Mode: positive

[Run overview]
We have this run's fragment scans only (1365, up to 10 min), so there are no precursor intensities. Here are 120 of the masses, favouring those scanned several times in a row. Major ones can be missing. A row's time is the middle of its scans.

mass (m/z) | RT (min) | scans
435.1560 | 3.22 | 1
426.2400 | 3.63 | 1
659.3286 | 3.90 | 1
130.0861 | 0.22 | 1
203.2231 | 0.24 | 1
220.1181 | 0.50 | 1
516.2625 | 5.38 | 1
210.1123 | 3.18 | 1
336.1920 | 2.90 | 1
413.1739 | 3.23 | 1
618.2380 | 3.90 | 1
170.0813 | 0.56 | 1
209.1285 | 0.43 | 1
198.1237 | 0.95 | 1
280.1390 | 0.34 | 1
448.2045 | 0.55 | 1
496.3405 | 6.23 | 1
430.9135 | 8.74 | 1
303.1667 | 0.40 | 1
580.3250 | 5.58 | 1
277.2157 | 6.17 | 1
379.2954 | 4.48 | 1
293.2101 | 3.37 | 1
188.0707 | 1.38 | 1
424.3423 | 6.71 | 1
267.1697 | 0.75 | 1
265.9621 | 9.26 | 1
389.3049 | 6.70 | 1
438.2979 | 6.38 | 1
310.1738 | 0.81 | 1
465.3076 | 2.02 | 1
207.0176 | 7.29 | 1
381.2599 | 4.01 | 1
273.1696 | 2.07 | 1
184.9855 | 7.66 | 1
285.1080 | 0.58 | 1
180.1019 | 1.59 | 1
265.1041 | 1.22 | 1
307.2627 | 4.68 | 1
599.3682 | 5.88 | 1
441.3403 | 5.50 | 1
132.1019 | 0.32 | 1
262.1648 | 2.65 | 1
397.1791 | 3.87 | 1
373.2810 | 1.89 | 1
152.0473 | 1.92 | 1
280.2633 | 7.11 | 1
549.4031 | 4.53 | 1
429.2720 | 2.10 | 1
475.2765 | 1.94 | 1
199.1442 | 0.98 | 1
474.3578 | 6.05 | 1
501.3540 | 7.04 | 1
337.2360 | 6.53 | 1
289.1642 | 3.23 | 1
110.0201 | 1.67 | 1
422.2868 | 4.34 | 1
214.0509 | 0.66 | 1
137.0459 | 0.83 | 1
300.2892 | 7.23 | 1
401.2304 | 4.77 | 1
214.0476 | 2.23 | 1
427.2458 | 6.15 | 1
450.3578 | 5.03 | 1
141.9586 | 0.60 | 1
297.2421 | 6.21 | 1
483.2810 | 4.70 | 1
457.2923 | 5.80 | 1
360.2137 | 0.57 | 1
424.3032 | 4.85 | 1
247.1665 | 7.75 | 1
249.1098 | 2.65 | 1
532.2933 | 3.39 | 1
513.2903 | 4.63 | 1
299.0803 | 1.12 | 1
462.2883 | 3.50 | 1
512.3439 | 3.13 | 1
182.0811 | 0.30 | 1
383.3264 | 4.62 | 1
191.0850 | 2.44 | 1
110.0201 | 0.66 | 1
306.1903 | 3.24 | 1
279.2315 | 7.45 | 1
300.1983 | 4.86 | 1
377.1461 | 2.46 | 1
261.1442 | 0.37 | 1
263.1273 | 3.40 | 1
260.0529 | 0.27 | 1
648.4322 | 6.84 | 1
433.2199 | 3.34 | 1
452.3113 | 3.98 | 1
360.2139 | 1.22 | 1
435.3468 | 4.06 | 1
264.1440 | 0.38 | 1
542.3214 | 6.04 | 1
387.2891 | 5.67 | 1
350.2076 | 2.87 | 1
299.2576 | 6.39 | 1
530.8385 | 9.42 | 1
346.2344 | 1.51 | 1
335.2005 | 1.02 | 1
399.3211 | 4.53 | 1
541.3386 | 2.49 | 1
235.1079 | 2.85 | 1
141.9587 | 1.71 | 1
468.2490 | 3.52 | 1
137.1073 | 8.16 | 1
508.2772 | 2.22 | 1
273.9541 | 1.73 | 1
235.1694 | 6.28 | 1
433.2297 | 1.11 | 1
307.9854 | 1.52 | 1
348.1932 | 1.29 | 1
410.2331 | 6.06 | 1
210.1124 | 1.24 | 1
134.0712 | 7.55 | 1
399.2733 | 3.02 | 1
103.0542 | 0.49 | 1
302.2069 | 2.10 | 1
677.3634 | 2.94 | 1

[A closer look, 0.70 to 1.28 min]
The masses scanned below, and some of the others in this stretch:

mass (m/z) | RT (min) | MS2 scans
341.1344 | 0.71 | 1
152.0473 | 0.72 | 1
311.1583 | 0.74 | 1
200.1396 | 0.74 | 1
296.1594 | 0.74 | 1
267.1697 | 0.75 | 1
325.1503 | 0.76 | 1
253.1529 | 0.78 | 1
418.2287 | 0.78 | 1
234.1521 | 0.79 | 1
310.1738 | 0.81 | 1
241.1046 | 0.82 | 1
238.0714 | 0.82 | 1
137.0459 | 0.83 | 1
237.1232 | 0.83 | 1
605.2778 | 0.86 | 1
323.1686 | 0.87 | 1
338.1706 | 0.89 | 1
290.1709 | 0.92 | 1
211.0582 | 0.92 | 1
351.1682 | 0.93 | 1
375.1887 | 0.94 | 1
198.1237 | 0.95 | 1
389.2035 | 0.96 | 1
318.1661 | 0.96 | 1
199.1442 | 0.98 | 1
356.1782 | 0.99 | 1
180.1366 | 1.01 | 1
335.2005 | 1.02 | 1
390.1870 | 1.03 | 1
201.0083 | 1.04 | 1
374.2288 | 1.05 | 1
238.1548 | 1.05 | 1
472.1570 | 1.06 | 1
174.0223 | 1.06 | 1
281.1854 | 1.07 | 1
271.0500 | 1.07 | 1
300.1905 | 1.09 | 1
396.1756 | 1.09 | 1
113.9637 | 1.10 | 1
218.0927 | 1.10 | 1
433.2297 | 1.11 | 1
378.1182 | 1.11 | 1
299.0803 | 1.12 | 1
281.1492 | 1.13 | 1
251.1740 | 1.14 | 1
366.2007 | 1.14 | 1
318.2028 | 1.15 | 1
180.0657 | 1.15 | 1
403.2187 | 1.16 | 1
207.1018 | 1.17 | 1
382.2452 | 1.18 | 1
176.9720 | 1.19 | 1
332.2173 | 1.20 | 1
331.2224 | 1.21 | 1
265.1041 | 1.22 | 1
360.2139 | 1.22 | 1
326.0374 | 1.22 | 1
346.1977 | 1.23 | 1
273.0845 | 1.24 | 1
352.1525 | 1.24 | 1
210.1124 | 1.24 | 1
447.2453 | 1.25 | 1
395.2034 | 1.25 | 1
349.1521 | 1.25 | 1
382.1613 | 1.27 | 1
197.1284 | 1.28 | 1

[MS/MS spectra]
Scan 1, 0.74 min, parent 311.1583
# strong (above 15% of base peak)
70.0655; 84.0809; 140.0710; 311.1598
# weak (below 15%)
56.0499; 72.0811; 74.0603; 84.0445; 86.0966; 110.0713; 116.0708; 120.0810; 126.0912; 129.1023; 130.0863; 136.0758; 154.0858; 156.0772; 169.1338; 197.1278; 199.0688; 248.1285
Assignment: Tentative composition C15H23N2O5+. Confidence 0.74.
Peaks:
  56.0499 C3H6N+
  70.0655 C4H8N+
  72.0811 C4H10N+
  74.0603 C3H8NO+
  84.0445 C4H6NO+
  84.0809 C5H10N+
  86.0966 C5H12N+
  116.0708 C5H10NO2+
  120.0810 C8H10N+
  126.0912 C7H12NO+
  129.1023 C6H13N2O+
  130.0863 C6H12NO2+
  136.0758 C8H10NO+
  140.0710 C7H10NO2+
  154.0858 C8H12NO2+
  169.1338 C9H17N2O+
  197.1278 C10H17N2O2+
  248.1285 C14H18NO3+
  311.1598 C15H23N2O5+ precursor

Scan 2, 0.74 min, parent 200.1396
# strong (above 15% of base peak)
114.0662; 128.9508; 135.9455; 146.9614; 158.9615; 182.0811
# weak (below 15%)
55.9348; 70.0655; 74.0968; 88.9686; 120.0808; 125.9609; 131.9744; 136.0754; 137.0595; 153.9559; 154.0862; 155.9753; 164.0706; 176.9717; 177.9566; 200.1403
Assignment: Tentative composition C9H18N3O2+. This ion alone may not settle the call. Much of the strong signal is not assigned to this ion.

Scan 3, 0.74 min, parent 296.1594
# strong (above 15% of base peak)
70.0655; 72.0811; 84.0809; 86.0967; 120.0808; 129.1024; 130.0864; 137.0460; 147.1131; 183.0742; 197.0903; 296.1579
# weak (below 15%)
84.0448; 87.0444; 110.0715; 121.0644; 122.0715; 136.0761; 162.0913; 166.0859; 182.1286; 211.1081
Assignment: Low-mass fragments fit 147.1131 C6H15N2O2+, 136.0761 C8H10NO+, 130.0864 C6H12NO2+, 129.1024 C6H13N2O+, 120.0808 C8H10N+, 87.0444 C4H7O2+, 86.0967 C5H12N+, 84.0809 C5H10N+, 84.0448 C4H6NO+, 72.0811 C4H10N+, 70.0655 C4H8N+. Often a marker: 120.0808 (phenylalanine immonium), 86.0967 (leucine or isoleucine immonium), 84.0809 (lysine or pipecolate immonium); isomers are possible.

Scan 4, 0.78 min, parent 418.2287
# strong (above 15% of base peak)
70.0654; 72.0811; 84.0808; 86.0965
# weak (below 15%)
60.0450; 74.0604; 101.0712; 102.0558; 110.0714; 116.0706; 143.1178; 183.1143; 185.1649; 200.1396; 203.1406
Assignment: Tentative composition C17H32N5O7+. This ion alone may not settle the call. Confidence 0.66.
Peaks:
  60.0450 C2H6NO+
  70.0654 C4H8N+
  72.0811 C4H10N+
  74.0604 C3H8NO+
  84.0808 C5H10N+
  86.0965 C5H12N+
  101.0712 C4H9N2O+
  102.0558 C4H8NO2+
  110.0714 C5H8N3+
  116.0706 C5H10NO2+
  143.1178 C7H15N2O+
  185.1649 C10H21N2O+
  200.1396 C9H18N3O2+

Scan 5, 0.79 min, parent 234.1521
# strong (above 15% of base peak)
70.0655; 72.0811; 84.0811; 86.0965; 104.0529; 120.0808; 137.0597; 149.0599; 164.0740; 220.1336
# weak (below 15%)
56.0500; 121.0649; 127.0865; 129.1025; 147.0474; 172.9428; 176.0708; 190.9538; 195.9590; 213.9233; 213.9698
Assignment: Low-mass fragments fit 86.0965 C5H12N+, 84.0811 C5H10N+, 72.0811 C4H10N+, 70.0655 C4H8N+. Often a marker: 86.0965 (leucine or isoleucine immonium), 84.0811 (lysine or pipecolate immonium), 70.0655 (proline immonium); isomers are possible.

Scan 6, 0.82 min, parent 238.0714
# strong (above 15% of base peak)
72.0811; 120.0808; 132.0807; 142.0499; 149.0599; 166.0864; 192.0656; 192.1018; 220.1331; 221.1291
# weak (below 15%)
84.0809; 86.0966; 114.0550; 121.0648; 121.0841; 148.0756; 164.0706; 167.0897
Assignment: [M+H]+ of C11H11NO5; best candidate, uncertain: N-(carboxycarbonyl)-phenylalanine, O=C(O)C(=O)NC(Cc1ccccc1)C(=O)O. Confidence 0.59. Class: Carboxylic acids and derivatives.
Candidates for C11H11NO5 [M+H]+, with the chance of each:
  N-(carboxycarbonyl)-phenylalanine, O=C(O)C(=O)NC(Cc1ccccc1)C(=O)O 0.59
  not listed 0.41
Peaks:
  114.0550 C5H8NO2+
  120.0808 C8H10N+
  121.0648 C8H9O+
  132.0807 C9H10N+
  142.0499 C6H8NO3+
  148.0756 C9H10NO+
  149.0599 C9H9O2+
  164.0706 C9H10NO2+
  166.0864 C9H12NO2+
  192.0656 C10H10NO3+

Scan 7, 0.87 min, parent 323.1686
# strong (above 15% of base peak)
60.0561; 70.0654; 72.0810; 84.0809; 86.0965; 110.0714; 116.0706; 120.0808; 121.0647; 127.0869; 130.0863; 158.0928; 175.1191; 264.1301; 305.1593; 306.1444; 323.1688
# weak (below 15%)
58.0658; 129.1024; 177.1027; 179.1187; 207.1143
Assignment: Mass differences fit H2O to 305.1593. Low-mass fragments fit 129.1024 C6H13N2O+, 127.0869 C6H11N2O+, 120.0808 C8H10N+, 116.0706 C5H10NO2+, 86.0965 C5H12N+, 84.0809 C5H10N+, 72.0810 C4H10N+, 70.0654 C4H8N+, 58.0658 C3H8N+. Often a marker: 120.0808 (phenylalanine immonium), 86.0965 (leucine or isoleucine immonium), 84.0809 (lysine or pipecolate immonium); isomers are possible. Candidate ion formulas, none certain: C13H24N4NaO4+ 0.49.

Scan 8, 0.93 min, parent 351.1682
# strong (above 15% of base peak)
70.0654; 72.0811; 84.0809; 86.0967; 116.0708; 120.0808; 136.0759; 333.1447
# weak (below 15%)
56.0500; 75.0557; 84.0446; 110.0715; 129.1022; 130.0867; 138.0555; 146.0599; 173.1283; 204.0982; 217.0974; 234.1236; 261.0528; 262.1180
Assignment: Ion C16H23N4O5+, likely [M+H]+ of C16H22N4O5; structure open. A better scan would help confirm this. Confidence 0.81.
Candidates for C16H22N4O5 [M+H]+, with the chance of each:
  Gly-Gln-Phe, NCC(=O)NC(CCC(N)=O)C(=O)NC(Cc1ccccc1)C(=O)O 0.30
  Gly-Phe-Gln, NCC(=O)NC(Cc1ccccc1)C(=O)NC(CCC(N)=O)C(=O)O 0.03
  not listed 0.67
Peaks:
  56.0500 C3H6N+
  70.0654 C4H8N+
  72.0811 C4H10N+
  75.0557 C2H7N2O+
  84.0446 C4H6NO+
  84.0809 C5H10N+
  86.0967 C5H12N+
  110.0715 C5H8N3+
  116.0708 C5H10NO2+
  120.0808 C8H10N+
  129.1022 C6H13N2O+
  130.0867 C6H12NO2+
  136.0759 C8H10NO+
  138.0555 C7H8NO2+
  146.0599 C9H8NO+
  173.1283 C8H17N2O2+
  204.0982 C7H14N3O4+
  217.0974 C12H13N2O2+
  234.1236 C12H16N3O2+
  262.1180 C13H16N3O3+

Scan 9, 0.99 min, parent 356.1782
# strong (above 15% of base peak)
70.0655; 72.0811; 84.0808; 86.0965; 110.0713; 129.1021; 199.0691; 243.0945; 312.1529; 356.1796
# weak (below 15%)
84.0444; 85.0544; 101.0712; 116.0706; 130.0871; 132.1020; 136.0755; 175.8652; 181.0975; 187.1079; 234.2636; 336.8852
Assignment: Ion C14H27N3NaO6+, likely [M+Na]+ of C14H27N3O6; structure open. Confidence 0.79.
Peaks:
  70.0655 C4H8N+
  72.0811 C4H10N+
  84.0444 C4H6NO+
  84.0808 C5H10N+
  86.0965 C5H12N+
  101.0712 C4H9N2O+
  110.0713 C5H8N3+
  116.0706 C5H10NO2+
  129.1021 C6H13N2O+
  130.0871 C6H12NO2+
  132.1020 C6H14NO2+
  136.0755 C8H10NO+
  181.0975 C9H13N2O2+
  187.1079 C8H15N2O3+
  199.0691 C6H12N2NaO4+
  243.0945 C8H16N2NaO5+
  312.1529 C12H23N3NaO5+
  356.1796 C14H27N3NaO6+ precursor

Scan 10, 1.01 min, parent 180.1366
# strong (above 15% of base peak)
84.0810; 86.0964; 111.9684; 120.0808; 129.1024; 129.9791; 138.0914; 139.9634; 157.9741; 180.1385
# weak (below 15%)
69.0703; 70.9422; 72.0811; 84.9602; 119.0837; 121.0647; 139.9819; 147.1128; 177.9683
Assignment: Low-mass fragments fit 120.0808 C8H10N+, 86.0964 C5H12N+, 84.0810 C5H10N+, 72.0811 C4H10N+, 69.0703 C5H9+. Often a marker: 120.0808 (phenylalanine immonium), 86.0964 (leucine or isoleucine immonium), 84.0810 (lysine or pipecolate immonium); isomers are possible.

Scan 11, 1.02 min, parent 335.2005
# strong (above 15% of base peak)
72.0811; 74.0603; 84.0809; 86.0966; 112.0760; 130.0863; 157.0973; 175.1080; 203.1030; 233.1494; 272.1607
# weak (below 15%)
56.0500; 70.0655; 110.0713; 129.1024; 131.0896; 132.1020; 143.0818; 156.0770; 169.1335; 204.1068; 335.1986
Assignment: Ion C14H28N3O6+, likely [M+H]+ of C14H27N3O6; structure open. The selected precursor is its M+1 isotope peak. Confidence 0.85.

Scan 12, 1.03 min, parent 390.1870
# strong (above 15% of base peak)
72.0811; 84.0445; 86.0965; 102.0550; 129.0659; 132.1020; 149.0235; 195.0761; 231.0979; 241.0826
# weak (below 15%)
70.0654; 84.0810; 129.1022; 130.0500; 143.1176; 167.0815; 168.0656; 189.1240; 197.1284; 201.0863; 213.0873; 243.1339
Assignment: Tentatively Glu-Glu-Leu, CC(C)CC(NC(=O)C(CCC(=O)O)NC(=O)C(N)CCC(=O)O)C(=O)O or a related isomer (C16H27N3O8, [M+H]+). Confidence 0.52. Class: Polypeptides.
Candidates for C16H27N3O8 [M+H]+, with the chance of each:
  Glu-Glu-Leu, CC(C)CC(NC(=O)C(CCC(=O)O)NC(=O)C(N)CCC(=O)O)C(=O)O 0.34
  Glu-Glu-Ile, CCC(C)C(NC(=O)C(CCC(=O)O)NC(=O)C(N)CCC(=O)O)C(=O)O 0.10
  not listed 0.56
Peaks:
  70.0654 C4H8N+
  72.0811 C4H10N+
  84.0445 C4H6NO+
  84.0810 C5H10N+
  86.0965 C5H12N+
  102.0550 C4H8NO2+
  129.0659 C5H9N2O2+
  129.1022 C6H13N2O+
  130.0500 C5H8NO3+
  132.1020 C6H14NO2+
  143.1176 C7H15N2O+
  149.0235 C8H5O3+
  167.0815 C8H11N2O2+
  168.0656 C8H10NO3+
  189.1240 C8H17N2O3+
  195.0761 C9H11N2O3+
  197.1284 C10H17N2O2+
  201.0863 C8H13N2O4+
  213.0873 C9H13N2O4+
  231.0979 C9H15N2O5+
  241.0826 C10H13N2O5+
  243.1339 C11H19N2O4+

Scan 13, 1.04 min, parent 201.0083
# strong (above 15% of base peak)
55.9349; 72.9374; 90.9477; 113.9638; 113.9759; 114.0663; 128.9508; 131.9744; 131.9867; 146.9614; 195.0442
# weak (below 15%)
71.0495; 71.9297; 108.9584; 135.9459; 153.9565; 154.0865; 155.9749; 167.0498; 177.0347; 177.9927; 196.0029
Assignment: Reads as inorganic or metal-containing ion. Confidence 0.80.

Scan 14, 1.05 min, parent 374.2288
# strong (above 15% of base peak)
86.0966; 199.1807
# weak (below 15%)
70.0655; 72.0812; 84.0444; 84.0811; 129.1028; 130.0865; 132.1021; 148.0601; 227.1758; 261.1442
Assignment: Tentatively Ile-Ile-Glu, CCC(C)C(N)C(=O)NC(C(=O)NC(CCC(=O)O)C(=O)O)C(C)CC or a related isomer (C17H31N3O6, [M+H]+). Confidence 0.51.
Candidates for C17H31N3O6 [M+H]+, with the chance of each:
  Ile-Ile-Glu, CCC(C)C(N)C(=O)NC(C(=O)NC(CCC(=O)O)C(=O)O)C(C)CC 0.16
  Leu-Leu-Glu, CC(C)CC(N)C(=O)NC(CC(C)C)C(=O)NC(CCC(=O)O)C(=O)O 0.10
  Ile-Leu-Glu, CCC(C)C(N)C(=O)NC(CC(C)C)C(=O)NC(CCC(=O)O)C(=O)O 0.07
  Leu-Ile-Glu, CCC(C)C(NC(=O)C(N)CC(C)C)C(=O)NC(CCC(=O)O)C(=O)O 0.05
  not listed 0.62
Peaks:
  70.0655 C4H8N+
  72.0812 C4H10N+
  84.0444 C4H6NO+
  84.0811 C5H10N+
  86.0966 C5H12N+
  129.1028 C6H13N2O+
  130.0865 C6H12NO2+
  132.1021 C6H14NO2+
  148.0601 C5H10NO4+
  199.1807 C11H23N2O+
  227.1758 C12H23N2O2+
  261.1442 C11H21N2O5+

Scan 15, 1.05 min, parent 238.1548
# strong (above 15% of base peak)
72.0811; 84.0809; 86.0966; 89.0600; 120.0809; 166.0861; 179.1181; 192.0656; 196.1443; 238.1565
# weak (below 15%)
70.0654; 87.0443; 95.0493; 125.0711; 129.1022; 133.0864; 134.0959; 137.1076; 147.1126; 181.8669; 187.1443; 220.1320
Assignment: Tentative composition C12H20N3O2+. Confidence 0.79.
Peaks:
  70.0654 C4H8N+
  72.0811 C4H10N+
  84.0809 C5H10N+
  86.0966 C5H12N+
  87.0443 C4H7O2+
  95.0493 C6H7O+
  120.0809 C8H10N+
  125.0711 C6H9N2O+
  129.1022 C6H13N2O+
  134.0959 C9H12N+
  137.1076 C8H13N2+
  147.1126 C6H15N2O2+
  166.0861 C9H12NO2+
  179.1181 C10H15N2O+
  196.1443 C10H18N3O+
  238.1565 C12H20N3O2+ precursor

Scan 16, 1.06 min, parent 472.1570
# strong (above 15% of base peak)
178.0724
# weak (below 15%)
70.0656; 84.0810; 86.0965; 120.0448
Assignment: [M+H]+ of C20H21N7O7; best candidate, uncertain: 10-Formyldihydrofolate, Nc1nc2c(c(=O)[nH]1)N=C(CN(C=O)c1ccc(C(=O)NC(CCC(=O)O)C(=O)O)cc1)CN2. Confidence 0.68. Class: Carboxylic acids and derivatives.
Candidates for C20H21N7O7 [M+H]+, with the chance of each:
  10-Formyldihydrofolate, Nc1nc2c(c(=O)[nH]1)N=C(CN(C=O)c1ccc(C(=O)NC(CCC(=O)O)C(=O)O)cc1)CN2 0.68
  Nc1nc2c(c(=O)[nH]1)N=C(CNc1ccc(C(=O)NC(CCC(=O)OC=O)C(=O)O)cc1)CN2 0.07
  Nc1nc2c(c(=O)[nH]1)N(C=O)C(CNc1ccc(C(=O)NC(CCC(=O)O)C(=O)O)cc1)C=N2 0.05
  Nc1nc2c(c(=O)[nH]1)N=C(CNc1ccc(C(=O)N(C=O)C(CCC(=O)O)C(=O)O)cc1)CN2 0.04
  not listed 0.16
Peaks:
  70.0656 C4H8N+
  84.0810 C5H10N+
  86.0965 C5H12N+
  120.0448 C7H6NO+
  178.0724 C7H8N5O+

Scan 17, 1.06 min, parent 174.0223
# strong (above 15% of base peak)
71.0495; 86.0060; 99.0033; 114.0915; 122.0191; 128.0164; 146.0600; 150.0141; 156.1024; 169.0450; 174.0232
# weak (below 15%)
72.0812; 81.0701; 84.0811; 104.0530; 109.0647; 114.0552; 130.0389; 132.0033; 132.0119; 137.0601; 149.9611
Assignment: Tentative composition C6H8NO3S+. A better scan would help confirm this. Much of the strong signal is not assigned to this ion.

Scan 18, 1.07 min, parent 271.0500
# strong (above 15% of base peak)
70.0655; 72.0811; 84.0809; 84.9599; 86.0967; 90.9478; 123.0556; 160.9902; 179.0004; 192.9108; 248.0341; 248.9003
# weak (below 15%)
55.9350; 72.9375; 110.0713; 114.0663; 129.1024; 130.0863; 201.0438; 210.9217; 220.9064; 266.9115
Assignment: Reads as iron adduct ion (FeC7H20N2O3Cl+). Confidence 0.78.

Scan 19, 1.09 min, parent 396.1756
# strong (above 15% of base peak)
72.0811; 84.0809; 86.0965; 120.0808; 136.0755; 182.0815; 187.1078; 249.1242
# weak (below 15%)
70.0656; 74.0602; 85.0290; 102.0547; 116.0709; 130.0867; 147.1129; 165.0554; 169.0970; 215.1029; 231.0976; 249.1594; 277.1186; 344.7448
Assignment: Tentatively Asp-Val-Tyr, CC(C)C(NC(=O)C(N)CC(=O)O)C(=O)NC(Cc1ccc(O)cc1)C(=O)O or a related isomer (C18H25N3O7, [M+H]+). Confidence 0.51. Class: Polypeptides. A better scan would help confirm this.
Peaks:
  70.0656 C4H8N+
  72.0811 C4H10N+
  74.0602 C3H8NO+
  84.0809 C5H10N+
  85.0290 C4H5O2+
  86.0965 C5H12N+
  102.0547 C4H8NO2+
  116.0709 C5H10NO2+
  120.0808 C8H10N+
  130.0867 C6H12NO2+
  136.0755 C8H10NO+
  147.1129 C6H15N2O2+
  165.0554 C9H9O3+
  169.0970 C8H13N2O2+
  182.0815 C9H12NO3+
  187.1078 C8H15N2O3+
  215.1029 C9H15N2O4+
  231.0976 C9H15N2O5+
  249.1242 C13H17N2O3+
  249.1594 C14H21N2O2+
  277.1186 C14H17N2O4+

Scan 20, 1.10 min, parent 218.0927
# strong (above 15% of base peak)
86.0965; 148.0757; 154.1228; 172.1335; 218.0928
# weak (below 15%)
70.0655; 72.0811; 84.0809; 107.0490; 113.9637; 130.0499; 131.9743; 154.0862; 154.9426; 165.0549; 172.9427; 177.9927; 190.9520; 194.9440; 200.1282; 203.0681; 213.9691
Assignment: Tentative composition C11H12N3O2+.

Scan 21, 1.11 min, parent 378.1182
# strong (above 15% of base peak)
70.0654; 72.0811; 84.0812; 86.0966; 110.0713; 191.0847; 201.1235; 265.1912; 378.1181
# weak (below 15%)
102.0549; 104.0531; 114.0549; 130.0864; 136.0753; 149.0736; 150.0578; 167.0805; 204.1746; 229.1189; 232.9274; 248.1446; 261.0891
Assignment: Low-mass fragments fit 130.0864 C6H12NO2+, 114.0549 C5H8NO2+, 110.0713 C5H8N3+, 102.0549 C4H8NO2+, 86.0966 C5H12N+, 84.0812 C5H10N+, 72.0811 C4H10N+, 70.0654 C4H8N+. Often a marker: 110.0713 (histidine immonium), 86.0966 (leucine or isoleucine immonium), 84.0812 (lysine or pipecolate immonium); isomers are possible.

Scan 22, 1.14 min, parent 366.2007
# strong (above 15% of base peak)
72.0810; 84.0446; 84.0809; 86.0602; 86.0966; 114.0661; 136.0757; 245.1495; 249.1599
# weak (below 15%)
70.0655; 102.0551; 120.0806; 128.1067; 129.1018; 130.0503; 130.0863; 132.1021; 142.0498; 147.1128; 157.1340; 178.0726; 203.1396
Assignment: Tentatively Tyr-Ile-Ala, CCC(C)C(NC(=O)C(N)Cc1ccc(O)cc1)C(=O)NC(C)C(=O)O or a related isomer (C18H27N3O5, [M+H]+). Confidence 0.50.
Peaks:
  70.0655 C4H8N+
  72.0810 C4H10N+
  84.0446 C4H6NO+
  84.0809 C5H10N+
  86.0602 C4H8NO+
  86.0966 C5H12N+
  102.0551 C4H8NO2+
  114.0661 C4H8N3O+
  120.0806 C8H10N+
  128.1067 C7H14NO+
  129.1018 C6H13N2O+
  130.0503 C5H8NO3+
  130.0863 C6H12NO2+
  132.1021 C6H14NO2+
  136.0757 C8H10NO+
  142.0498 C6H8NO3+
  147.1128 C6H15N2O2+
  157.1340 C8H17N2O+
  203.1396 C9H19N2O3+
  245.1495 C11H21N2O4+
  249.1599 C14H21N2O2+

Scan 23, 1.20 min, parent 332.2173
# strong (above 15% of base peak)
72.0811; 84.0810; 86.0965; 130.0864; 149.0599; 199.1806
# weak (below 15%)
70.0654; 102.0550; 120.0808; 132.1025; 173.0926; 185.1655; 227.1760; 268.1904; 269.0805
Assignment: Ion C15H30N3O5+, likely [M+H]+ of C15H29N3O5; structure open. Confidence 0.95.
Candidates for C15H29N3O5 [M+H]+, with the chance of each:
  Leu-Leu-Ser, CC(C)CC(N)C(=O)NC(CC(C)C)C(=O)NC(CO)C(=O)O 0.15
  Ile-Leu-Ser, CCC(C)C(N)C(=O)NC(CC(C)C)C(=O)NC(CO)C(=O)O 0.07
  Leu-Ile-Ser, CCC(C)C(NC(=O)C(N)CC(C)C)C(=O)NC(CO)C(=O)O 0.06
  not listed 0.72
Peaks:
  70.0654 C4H8N+
  72.0811 C4H10N+
  84.0810 C5H10N+
  86.0965 C5H12N+
  102.0550 C4H8NO2+
  120.0808 C8H10N+
  130.0864 C6H12NO2+
  132.1025 C6H14NO2+
  149.0599 C9H9O2+
  173.0926 C7H13N2O3+
  185.1655 C10H21N2O+
  199.1806 C11H23N2O+
  227.1760 C12H23N2O2+

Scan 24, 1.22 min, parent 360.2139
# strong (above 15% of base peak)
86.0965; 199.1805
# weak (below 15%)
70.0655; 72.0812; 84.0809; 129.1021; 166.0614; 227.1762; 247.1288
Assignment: Ion C16H30N3O6+, likely [M+H]+ of C16H29N3O6; structure open. Confidence 0.98.
Candidates for C16H29N3O6 [M+H]+, with the chance of each:
  Ile-Ile-Asp, CCC(C)C(N)C(=O)NC(C(=O)NC(CC(=O)O)C(=O)O)C(C)CC 0.11
  Ile-Leu-Asp, CCC(C)C(N)C(=O)NC(CC(C)C)C(=O)NC(CC(=O)O)C(=O)O 0.09
  Leu-Ile-Asp, CCC(C)C(NC(=O)C(N)CC(C)C)C(=O)NC(CC(=O)O)C(=O)O 0.08
  Leu-Leu-Asp, CC(C)CC(N)C(=O)NC(CC(C)C)C(=O)NC(CC(=O)O)C(=O)O 0.06
  not listed 0.66
Peaks:
  70.0655 C4H8N+
  72.0812 C4H10N+
  84.0809 C5H10N+
  86.0965 C5H12N+
  129.1021 C6H13N2O+
  166.0614 C7H8N3O2+
  199.1805 C11H23N2O+
  227.1762 C12H23N2O2+
  247.1288 C10H19N2O5+

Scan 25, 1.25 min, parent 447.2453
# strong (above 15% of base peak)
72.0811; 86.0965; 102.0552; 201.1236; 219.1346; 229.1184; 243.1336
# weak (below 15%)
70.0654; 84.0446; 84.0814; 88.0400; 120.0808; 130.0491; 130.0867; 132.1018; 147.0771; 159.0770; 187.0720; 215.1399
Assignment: Ion C19H35N4O8+, likely [M+H]+ of C19H34N4O8; structure open. A better scan would help confirm this. Confidence 0.92.
Candidates for C19H34N4O8 [M+H]+, with the chance of each:
  CCC(C)C(N)C(=O)NC(C(=O)NC(C(=O)NC(CC(=O)O)C(=O)O)C(C)C)C(C)O (in silico) 0.12
  not listed 0.88
Peaks:
  70.0654 C4H8N+
  72.0811 C4H10N+
  84.0446 C4H6NO+
  84.0814 C5H10N+
  86.0965 C5H12N+
  88.0400 C3H6NO2+
  102.0552 C4H8NO2+
  120.0808 C8H10N+
  130.0491 C5H8NO3+
  130.0867 C6H12NO2+
  132.1018 C6H14NO2+
  147.0771 C5H11N2O3+
  159.0770 C6H11N2O3+
  187.0720 C7H11N2O4+
  201.1236 C9H17N2O3+
  215.1399 C10H19N2O3+
  219.1346 C9H19N2O4+
  229.1184 C10H17N2O4+
  243.1336 C11H19N2O4+

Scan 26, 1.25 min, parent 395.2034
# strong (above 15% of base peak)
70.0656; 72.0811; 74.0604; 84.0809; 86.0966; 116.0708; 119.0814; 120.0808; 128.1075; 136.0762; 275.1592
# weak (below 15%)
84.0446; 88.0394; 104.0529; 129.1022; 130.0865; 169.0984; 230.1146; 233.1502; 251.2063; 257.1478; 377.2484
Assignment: Low-mass fragments fit 136.0762 C8H10NO+, 130.0865 C6H12NO2+, 128.1075 C7H14NO+, 120.0808 C8H10N+, 119.0814 C4H11N2O2+, 116.0708 C5H10NO2+, 88.0394 C3H6NO2+, 86.0966 C5H12N+, 84.0809 C5H10N+, 84.0446 C4H6NO+, 74.0604 C3H8NO+, 72.0811 C4H10N+, 70.0656 C4H8N+. Often a marker: 136.0762 (tyrosine immonium), 120.0808 (phenylalanine immonium), 86.0966 (leucine or isoleucine immonium); isomers are possible. Candidate ion formulas, none certain: C17H27N6O5+ 0.13.

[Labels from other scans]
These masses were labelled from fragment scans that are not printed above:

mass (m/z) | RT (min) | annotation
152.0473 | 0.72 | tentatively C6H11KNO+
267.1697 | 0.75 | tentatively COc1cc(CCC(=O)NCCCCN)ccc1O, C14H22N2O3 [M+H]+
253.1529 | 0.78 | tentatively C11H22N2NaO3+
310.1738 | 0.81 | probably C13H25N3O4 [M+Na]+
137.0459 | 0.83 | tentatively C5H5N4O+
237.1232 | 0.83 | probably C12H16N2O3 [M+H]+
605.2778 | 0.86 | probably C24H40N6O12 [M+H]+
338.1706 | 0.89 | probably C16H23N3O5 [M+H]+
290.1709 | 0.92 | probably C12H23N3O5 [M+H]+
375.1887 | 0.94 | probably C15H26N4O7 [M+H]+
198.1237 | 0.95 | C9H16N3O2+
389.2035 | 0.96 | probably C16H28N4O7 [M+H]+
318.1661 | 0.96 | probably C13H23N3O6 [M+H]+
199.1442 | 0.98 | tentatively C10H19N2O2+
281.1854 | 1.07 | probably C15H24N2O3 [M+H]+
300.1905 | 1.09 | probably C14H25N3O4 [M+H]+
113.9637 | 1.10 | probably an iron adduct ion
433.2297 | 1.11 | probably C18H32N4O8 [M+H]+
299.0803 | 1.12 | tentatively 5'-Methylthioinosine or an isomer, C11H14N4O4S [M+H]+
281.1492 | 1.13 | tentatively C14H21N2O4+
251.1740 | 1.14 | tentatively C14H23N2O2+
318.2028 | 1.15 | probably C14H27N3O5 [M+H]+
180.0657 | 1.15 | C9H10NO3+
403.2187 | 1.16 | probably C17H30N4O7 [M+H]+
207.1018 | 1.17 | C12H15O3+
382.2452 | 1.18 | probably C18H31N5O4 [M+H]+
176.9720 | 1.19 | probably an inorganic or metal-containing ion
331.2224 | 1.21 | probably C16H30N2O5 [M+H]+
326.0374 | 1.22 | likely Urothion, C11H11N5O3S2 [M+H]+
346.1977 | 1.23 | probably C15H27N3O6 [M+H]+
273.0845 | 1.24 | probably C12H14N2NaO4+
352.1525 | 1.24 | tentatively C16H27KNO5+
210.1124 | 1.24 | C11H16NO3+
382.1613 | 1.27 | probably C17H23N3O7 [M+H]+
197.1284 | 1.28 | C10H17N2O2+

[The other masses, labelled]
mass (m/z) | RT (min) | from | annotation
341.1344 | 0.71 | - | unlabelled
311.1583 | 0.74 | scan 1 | tentatively C15H23N2O5+
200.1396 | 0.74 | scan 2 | tentatively C9H18N3O2+ (the spectrum may be mixed)
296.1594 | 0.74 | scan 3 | unlabelled
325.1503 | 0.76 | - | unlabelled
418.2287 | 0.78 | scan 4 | tentatively C17H32N5O7+
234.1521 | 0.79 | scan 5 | unlabelled
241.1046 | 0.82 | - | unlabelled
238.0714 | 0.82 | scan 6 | tentatively N-(carboxycarbonyl)-phenylalanine, C11H11NO5 [M+H]+
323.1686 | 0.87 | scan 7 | unlabelled
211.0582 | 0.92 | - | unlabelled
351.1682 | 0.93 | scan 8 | probably C16H22N4O5 [M+H]+
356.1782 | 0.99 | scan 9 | probably C14H27N3O6 [M+Na]+
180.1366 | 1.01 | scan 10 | unlabelled
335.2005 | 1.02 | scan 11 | perhaps an isotope peak of C14H28N3O6+
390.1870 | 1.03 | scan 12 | tentatively Glu-Glu-Leu or an isomer, C16H27N3O8 [M+H]+
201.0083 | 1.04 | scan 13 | probably an inorganic or metal-containing ion
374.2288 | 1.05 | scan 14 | tentatively Ile-Ile-Glu or an isomer, C17H31N3O6 [M+H]+
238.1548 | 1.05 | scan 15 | tentatively C12H20N3O2+
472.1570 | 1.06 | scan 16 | tentatively 10-Formyldihydrofolate, C20H21N7O7 [M+H]+
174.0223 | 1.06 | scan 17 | tentatively C6H8NO3S+ (the spectrum may be mixed)
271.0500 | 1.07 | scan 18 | probably an iron adduct ion
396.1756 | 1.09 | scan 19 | tentatively Asp-Val-Tyr or an isomer, C18H25N3O7 [M+H]+
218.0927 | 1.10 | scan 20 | tentatively C11H12N3O2+
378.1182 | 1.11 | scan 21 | unlabelled
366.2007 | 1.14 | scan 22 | tentatively Tyr-Ile-Ala or an isomer, C18H27N3O5 [M+H]+
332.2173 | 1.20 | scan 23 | probably C15H29N3O5 [M+H]+
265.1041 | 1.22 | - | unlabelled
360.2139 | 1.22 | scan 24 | probably C16H29N3O6 [M+H]+
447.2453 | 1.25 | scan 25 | probably C19H34N4O8 [M+H]+
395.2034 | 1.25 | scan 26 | unlabelled
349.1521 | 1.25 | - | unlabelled